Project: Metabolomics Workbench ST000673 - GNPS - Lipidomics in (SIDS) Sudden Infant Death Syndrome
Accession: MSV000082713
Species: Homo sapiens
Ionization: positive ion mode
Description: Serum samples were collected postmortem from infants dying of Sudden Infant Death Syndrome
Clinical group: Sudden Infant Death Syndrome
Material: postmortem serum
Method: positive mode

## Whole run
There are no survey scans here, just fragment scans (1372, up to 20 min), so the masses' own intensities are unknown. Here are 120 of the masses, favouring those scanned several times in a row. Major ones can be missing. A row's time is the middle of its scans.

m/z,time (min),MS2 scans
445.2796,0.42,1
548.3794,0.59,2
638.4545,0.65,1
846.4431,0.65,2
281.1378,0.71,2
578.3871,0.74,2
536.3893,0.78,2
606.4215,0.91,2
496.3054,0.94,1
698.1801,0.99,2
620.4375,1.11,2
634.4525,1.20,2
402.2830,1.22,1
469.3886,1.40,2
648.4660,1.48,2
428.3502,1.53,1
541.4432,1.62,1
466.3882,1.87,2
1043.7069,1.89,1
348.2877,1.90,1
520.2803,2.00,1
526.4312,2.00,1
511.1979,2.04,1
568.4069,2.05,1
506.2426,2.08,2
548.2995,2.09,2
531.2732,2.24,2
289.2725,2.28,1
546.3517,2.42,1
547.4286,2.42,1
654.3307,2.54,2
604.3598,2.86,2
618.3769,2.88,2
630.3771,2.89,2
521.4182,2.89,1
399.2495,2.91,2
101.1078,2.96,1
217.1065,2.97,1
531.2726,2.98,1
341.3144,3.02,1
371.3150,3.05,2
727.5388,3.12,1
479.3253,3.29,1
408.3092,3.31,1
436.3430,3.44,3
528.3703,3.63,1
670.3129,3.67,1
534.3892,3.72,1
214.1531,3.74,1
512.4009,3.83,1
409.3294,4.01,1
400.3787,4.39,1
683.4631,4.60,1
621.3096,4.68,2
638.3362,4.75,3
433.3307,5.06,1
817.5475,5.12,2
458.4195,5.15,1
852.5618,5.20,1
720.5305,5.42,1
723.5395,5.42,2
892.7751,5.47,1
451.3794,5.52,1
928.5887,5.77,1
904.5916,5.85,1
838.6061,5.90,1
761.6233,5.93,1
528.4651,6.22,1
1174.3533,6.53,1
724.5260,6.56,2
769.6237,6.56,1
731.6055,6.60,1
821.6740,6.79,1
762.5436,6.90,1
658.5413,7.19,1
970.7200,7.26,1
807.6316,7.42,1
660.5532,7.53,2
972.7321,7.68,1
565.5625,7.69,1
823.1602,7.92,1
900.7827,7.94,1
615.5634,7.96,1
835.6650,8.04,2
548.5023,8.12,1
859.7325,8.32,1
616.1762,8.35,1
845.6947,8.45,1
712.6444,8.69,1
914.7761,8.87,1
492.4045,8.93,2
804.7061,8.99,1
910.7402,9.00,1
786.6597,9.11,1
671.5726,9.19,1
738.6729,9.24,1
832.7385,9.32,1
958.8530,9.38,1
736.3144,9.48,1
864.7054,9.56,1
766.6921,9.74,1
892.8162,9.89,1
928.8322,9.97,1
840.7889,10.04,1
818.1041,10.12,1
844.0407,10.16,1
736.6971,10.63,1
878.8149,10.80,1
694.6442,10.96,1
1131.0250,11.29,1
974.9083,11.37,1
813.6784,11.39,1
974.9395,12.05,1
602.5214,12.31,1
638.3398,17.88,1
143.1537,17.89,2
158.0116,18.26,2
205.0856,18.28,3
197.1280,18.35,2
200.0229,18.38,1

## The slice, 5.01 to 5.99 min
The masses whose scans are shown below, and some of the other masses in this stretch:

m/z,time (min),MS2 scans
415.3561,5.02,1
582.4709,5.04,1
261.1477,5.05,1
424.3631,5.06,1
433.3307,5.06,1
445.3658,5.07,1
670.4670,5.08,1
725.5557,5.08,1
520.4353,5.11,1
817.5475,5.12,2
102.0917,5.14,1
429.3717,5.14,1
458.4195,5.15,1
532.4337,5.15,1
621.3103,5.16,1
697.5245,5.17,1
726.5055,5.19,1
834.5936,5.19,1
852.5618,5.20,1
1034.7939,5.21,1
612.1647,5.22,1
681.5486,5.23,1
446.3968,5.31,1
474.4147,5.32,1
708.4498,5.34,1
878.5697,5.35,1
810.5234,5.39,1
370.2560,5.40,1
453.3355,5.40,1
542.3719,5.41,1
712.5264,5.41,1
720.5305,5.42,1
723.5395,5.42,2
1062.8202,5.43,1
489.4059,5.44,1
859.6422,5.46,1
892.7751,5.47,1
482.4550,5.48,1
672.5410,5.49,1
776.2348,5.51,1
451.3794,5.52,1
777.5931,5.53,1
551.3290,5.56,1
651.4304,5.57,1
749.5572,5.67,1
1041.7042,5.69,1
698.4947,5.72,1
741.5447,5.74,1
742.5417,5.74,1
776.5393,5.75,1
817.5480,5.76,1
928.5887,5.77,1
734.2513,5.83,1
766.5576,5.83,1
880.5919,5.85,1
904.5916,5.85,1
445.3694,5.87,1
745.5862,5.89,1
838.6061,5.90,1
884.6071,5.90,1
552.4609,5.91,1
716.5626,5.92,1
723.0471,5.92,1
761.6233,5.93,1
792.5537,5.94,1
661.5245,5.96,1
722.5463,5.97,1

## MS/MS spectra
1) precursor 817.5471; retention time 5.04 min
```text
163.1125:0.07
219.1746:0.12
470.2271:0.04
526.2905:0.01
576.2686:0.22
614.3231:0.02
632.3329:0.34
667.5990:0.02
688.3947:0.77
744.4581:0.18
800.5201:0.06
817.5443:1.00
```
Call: Tentative composition C48H73N4O7+. This scan alone may not settle the call. Estimated probability 0.71.

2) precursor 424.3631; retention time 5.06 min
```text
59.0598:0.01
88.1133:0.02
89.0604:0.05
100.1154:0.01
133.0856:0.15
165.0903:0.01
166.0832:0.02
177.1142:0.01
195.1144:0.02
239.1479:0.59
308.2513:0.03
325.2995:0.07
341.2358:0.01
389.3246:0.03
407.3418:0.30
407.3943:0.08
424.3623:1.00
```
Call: [M+NH4]+ of C22H46O6: Laureth-5, CCCCCCCCCCCCOCCOCCOCCOCCOCCO, or an isomer much like it. Estimated probability 0.93. Likely class: Organooxygen compounds.
Possible structures for C22H46O6 [M+NH4]+ (probability):
- Laureth-5, CCCCCCCCCCCCOCCOCCOCCOCCOCCO (38%)
- CCCCCCCCCCC(C)OCCOCCOCCOCCOCCO (4%)
- something else (58%)

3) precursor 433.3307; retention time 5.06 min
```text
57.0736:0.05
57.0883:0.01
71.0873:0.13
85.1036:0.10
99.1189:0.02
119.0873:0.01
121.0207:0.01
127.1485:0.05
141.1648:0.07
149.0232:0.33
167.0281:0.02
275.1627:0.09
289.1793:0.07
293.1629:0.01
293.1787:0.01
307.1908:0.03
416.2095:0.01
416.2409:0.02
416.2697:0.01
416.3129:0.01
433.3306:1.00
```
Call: Ion C27H45O4+, likely [M+H]+ of C27H44O4; structure open. Estimated probability 0.91. Likely class: Benzene and substituted derivatives. This scan alone may not settle the call.
Possible structures for C27H44O4 [M+H]+ (probability):
- 2-O-decyl 1-O-nonyl benzene-1,2-dicarboxylate, CCCCCCCCCCOC(=O)c1ccccc1C(=O)OCCCCCCCCC (13%)
- something else (87%)

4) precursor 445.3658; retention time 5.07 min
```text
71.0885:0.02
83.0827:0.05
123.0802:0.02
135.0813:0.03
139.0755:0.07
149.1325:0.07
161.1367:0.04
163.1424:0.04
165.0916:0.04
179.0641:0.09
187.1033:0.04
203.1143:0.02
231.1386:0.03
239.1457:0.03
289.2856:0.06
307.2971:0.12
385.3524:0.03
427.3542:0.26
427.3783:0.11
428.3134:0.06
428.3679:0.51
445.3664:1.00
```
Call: Precursor loses H2O to 427.3542. Tentative composition C29H49O3+.

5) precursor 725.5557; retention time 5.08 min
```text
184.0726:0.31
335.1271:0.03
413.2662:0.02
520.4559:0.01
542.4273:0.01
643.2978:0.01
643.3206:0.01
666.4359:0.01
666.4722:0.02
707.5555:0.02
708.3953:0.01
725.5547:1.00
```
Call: [M+H]+ of SM 36:4;O2, C41H77N2O6P. Estimated probability 0.93.

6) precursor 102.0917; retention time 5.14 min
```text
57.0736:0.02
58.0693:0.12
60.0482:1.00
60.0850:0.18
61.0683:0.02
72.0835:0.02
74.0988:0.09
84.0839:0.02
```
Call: Tentative composition C5H12NO+. Much of the strong signal is not assigned to this ion.

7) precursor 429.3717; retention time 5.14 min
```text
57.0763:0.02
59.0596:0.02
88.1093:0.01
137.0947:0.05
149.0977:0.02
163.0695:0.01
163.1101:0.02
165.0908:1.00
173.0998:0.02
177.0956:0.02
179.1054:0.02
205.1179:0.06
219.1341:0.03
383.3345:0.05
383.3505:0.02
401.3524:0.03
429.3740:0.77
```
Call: Tentative composition C29H49O2+. The call may need more than this one scan. Estimated probability 0.73.
Possible structures for C29H48O2 [M+H]+ (probability):
- CCC(CCC(C)C1CCC2C3C(=O)C=C4CC(O)CCC4(C)C3CCC12C)C(C)C (22%)
- Stigmastane-3,6-dione, CCC(CCC(C)C1CCC2C3CC(=O)C4CC(=O)CCC4(C)C3CCC12C)C(C)C (3%)
- CCC(CCC(C)C1CCC2C3C(C=O)=C4CC(O)CCC4(C)C3CCC12C)C(C)C (3%)
- something else (72%)

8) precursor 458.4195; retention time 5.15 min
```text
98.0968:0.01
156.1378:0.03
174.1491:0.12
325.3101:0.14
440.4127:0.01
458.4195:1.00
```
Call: Ion C27H56NO4+, likely [M+H]+ of C27H55NO4; structure open. Estimated probability 0.94.
Possible structures for C27H55NO4 [M+H]+ (probability):
- CCCCCCCCCCCCCCCCCC(=O)OC(C)CN(CC(C)O)CC(C)O (in silico) (10%)
- something else (90%)

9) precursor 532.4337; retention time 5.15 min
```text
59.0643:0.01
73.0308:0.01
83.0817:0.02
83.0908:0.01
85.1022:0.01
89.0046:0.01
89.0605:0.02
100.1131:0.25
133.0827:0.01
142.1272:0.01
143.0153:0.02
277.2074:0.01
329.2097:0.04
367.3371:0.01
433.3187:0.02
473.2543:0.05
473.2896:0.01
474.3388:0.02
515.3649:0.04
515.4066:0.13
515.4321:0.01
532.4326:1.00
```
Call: Precursor loses NH3 to 515.4066. Low-mass fragments fit 100.1131 C6H14N+, 89.0605 C4H9O2+. No confident formula. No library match.

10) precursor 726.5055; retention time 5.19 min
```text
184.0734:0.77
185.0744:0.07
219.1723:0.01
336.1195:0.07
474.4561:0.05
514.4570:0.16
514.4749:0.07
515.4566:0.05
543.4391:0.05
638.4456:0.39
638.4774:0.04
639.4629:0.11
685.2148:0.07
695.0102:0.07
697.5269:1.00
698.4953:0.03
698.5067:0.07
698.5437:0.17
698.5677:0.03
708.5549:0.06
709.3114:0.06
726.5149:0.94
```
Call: Fragments are those of a phosphatidylcholine. Mass fits PC 32:4, C40H72NO8P, as [M+H]+. Sum composition; the individual chains are not resolved.

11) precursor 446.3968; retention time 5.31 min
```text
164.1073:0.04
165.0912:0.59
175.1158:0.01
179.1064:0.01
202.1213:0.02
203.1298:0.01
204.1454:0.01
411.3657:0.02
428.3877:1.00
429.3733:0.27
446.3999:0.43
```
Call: C29H52NO2+ fits the precursor's mass; [M+H]+ of C29H51NO2. Structure not assigned.

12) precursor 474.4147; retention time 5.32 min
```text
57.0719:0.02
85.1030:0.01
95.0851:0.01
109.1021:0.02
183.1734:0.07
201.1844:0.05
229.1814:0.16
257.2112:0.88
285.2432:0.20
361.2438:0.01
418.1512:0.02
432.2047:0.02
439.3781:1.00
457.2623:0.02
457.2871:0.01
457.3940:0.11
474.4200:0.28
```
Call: diacylglycerol; DG 12:0_12:0; C27H52O5; [M+NH4]+.

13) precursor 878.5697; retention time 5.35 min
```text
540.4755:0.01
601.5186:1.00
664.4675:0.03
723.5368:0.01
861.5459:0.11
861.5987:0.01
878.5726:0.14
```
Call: [M+NH4]+ of PI 36:3, C45H81O13P (rule-based lipid annotation). Sum composition; the individual chains are not resolved.

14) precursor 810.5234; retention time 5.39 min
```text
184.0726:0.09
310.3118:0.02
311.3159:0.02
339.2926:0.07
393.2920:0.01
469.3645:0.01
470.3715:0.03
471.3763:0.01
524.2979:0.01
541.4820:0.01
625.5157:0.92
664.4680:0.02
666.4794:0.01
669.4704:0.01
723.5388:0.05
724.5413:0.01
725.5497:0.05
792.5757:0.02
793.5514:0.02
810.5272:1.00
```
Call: Lipid: PS 38:5 (C44H76NO10P, [M+H]+).

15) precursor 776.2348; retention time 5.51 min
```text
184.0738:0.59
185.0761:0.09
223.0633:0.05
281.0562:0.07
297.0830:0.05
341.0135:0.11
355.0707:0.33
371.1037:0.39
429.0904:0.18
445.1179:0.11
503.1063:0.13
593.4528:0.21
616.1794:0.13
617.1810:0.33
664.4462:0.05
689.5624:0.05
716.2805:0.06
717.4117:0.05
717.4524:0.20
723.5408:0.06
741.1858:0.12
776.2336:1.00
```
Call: Reads as siloxane background ion. This scan alone may not settle the call. Estimated probability 0.93.

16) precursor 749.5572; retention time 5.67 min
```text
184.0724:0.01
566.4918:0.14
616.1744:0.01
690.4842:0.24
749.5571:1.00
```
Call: Ion C41H79N2NaO6P+, likely [M+Na]+ of C41H79N2O6P; structure open. Estimated probability 0.99. Likely class: Sphingolipids.

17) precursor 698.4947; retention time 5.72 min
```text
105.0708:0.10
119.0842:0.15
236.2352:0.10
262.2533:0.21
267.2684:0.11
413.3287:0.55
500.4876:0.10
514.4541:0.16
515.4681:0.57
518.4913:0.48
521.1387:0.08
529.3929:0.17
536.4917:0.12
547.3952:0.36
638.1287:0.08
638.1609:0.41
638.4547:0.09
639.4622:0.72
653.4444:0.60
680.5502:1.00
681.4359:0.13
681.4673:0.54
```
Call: Precursor loses NH3 to 681.4673. Low-mass fragments fit 105.0708 C8H9+. No confident formula. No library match.

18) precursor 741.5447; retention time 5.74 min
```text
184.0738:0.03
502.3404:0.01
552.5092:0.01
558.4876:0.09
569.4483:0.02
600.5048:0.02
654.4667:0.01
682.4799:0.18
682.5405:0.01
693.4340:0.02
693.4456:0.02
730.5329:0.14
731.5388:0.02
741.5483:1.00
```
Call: Ion C39H79N2NaO7P+, likely [M+Na]+ of C39H79N2O7P; structure open. Estimated probability 0.91. Likely class: Sphingolipids.

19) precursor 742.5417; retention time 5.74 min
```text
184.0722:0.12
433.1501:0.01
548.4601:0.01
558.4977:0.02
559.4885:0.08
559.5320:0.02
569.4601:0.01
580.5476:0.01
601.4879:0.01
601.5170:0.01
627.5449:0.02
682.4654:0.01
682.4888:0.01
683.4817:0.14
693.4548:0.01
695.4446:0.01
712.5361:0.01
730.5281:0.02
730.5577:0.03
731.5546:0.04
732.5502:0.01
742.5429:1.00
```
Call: Tentative composition C41H77NO8P+. This ion alone may not settle the call. Estimated probability 0.63.

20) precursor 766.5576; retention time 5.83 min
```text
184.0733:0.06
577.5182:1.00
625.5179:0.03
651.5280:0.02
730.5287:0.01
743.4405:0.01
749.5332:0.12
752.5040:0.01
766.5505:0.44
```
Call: [M+NH4]+ of PG 34:1, C40H77O10P (rule-based lipid annotation). Only the total of carbons and double bonds is known.

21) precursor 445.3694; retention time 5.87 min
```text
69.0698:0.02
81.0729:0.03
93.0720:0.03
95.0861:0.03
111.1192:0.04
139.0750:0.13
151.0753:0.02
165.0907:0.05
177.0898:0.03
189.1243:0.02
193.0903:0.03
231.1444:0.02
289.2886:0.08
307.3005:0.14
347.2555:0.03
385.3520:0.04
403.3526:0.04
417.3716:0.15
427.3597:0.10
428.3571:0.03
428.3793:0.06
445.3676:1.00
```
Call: The ion is C29H49O3+. Estimated probability 0.98.

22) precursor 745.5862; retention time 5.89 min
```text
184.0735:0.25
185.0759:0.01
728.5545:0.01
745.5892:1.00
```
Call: The ion is C41H82N2O7P+. Estimated probability 0.96.

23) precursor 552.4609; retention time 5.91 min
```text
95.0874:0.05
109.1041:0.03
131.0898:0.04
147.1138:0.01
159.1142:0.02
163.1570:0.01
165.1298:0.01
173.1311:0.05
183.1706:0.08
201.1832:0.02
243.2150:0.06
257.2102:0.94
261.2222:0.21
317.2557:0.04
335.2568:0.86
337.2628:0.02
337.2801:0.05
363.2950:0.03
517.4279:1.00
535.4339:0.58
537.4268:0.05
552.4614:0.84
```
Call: diacylglycerol; DG 12:0_18:3; C33H58O5; [M+NH4]+.

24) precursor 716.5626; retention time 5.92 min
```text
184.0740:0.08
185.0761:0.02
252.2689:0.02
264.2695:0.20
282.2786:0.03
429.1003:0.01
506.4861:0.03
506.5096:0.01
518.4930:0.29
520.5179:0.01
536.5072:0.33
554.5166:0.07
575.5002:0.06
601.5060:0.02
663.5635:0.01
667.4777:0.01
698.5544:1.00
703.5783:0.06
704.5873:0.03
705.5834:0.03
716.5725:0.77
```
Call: Ion C40H78NO9+, likely [M+H]+ of C40H77NO9; structure open. Estimated probability 0.98. Likely class: Sphingolipids.

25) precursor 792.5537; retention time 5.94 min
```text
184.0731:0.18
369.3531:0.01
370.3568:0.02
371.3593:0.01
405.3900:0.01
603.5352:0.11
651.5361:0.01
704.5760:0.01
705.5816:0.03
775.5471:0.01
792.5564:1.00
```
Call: Level 4: C45H79NO8P+.

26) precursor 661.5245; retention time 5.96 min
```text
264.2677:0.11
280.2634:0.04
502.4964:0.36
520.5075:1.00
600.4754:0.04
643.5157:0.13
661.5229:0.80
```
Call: Level 3: C36H73N2O6P | [M+H]+ | PE-Cer 34:1;O2 or isomer. Compound class: ceramide phosphoethanolamine.

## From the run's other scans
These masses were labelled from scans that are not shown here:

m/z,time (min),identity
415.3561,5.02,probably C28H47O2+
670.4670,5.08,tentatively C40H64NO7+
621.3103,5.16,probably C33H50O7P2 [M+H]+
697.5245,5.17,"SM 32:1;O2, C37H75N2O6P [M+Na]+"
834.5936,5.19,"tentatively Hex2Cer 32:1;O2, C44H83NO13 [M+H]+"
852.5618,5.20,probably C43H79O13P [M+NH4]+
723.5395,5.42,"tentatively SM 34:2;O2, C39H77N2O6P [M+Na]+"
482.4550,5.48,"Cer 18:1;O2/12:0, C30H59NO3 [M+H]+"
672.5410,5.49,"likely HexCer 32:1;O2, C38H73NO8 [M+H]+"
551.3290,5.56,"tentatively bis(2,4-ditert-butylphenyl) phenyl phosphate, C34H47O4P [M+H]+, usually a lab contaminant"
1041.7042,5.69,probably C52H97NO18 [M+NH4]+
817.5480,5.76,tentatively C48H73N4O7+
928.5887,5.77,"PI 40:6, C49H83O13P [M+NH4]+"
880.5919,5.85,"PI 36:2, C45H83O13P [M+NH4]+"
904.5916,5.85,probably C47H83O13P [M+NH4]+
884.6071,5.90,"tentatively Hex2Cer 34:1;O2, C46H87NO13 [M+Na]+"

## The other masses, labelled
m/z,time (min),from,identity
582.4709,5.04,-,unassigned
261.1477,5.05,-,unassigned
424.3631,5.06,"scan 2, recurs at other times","Laureth-5 or an isomer, C22H46O6 [M+NH4]+, usually a lab contaminant (perhaps background, or a peak's tail)"
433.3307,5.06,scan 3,probably C27H44O4 [M+H]+
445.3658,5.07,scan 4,tentatively C29H49O3+
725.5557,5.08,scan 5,"SM 36:4;O2, C41H77N2O6P [M+H]+"
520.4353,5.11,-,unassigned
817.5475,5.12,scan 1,tentatively C48H73N4O7+
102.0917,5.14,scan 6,tentatively C5H12NO+ (the spectrum may be mixed)
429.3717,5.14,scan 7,tentatively C29H49O2+
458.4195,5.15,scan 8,probably C27H55NO4 [M+H]+
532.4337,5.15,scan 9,unassigned
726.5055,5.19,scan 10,"PC 32:4, C40H72NO8P [M+H]+"
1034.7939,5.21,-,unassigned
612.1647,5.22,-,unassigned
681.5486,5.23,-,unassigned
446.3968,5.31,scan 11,probably C29H51NO2 [M+H]+
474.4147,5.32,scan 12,"DG 12:0_12:0, C27H52O5 [M+NH4]+"
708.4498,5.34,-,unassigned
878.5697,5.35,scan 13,"PI 36:3, C45H81O13P [M+NH4]+"
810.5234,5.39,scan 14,"PS 38:5, C44H76NO10P [M+H]+"
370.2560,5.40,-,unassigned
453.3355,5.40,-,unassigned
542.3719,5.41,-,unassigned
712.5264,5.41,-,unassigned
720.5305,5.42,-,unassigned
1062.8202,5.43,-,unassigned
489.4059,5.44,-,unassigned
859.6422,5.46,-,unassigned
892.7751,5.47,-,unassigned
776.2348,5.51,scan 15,probably a siloxane background ion
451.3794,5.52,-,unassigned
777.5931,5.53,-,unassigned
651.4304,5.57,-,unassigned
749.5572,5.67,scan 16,probably C41H79N2O6P [M+Na]+
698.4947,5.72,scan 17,unassigned
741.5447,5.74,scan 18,probably C39H79N2O7P [M+Na]+
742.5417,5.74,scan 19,tentatively C41H77NO8P+
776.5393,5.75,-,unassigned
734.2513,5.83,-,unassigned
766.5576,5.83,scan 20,"PG 34:1 or its isomer BMP, C40H77O10P [M+NH4]+"
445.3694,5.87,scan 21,C29H49O3+
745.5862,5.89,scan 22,C41H82N2O7P+
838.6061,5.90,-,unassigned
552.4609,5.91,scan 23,"DG 12:0_18:3, C33H58O5 [M+NH4]+"
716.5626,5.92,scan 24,probably C40H77NO9 [M+H]+
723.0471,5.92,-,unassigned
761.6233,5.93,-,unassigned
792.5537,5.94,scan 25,C45H79NO8P+
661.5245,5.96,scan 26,"tentatively PE-Cer 34:1;O2 or an isomer, C36H73N2O6P [M+H]+"
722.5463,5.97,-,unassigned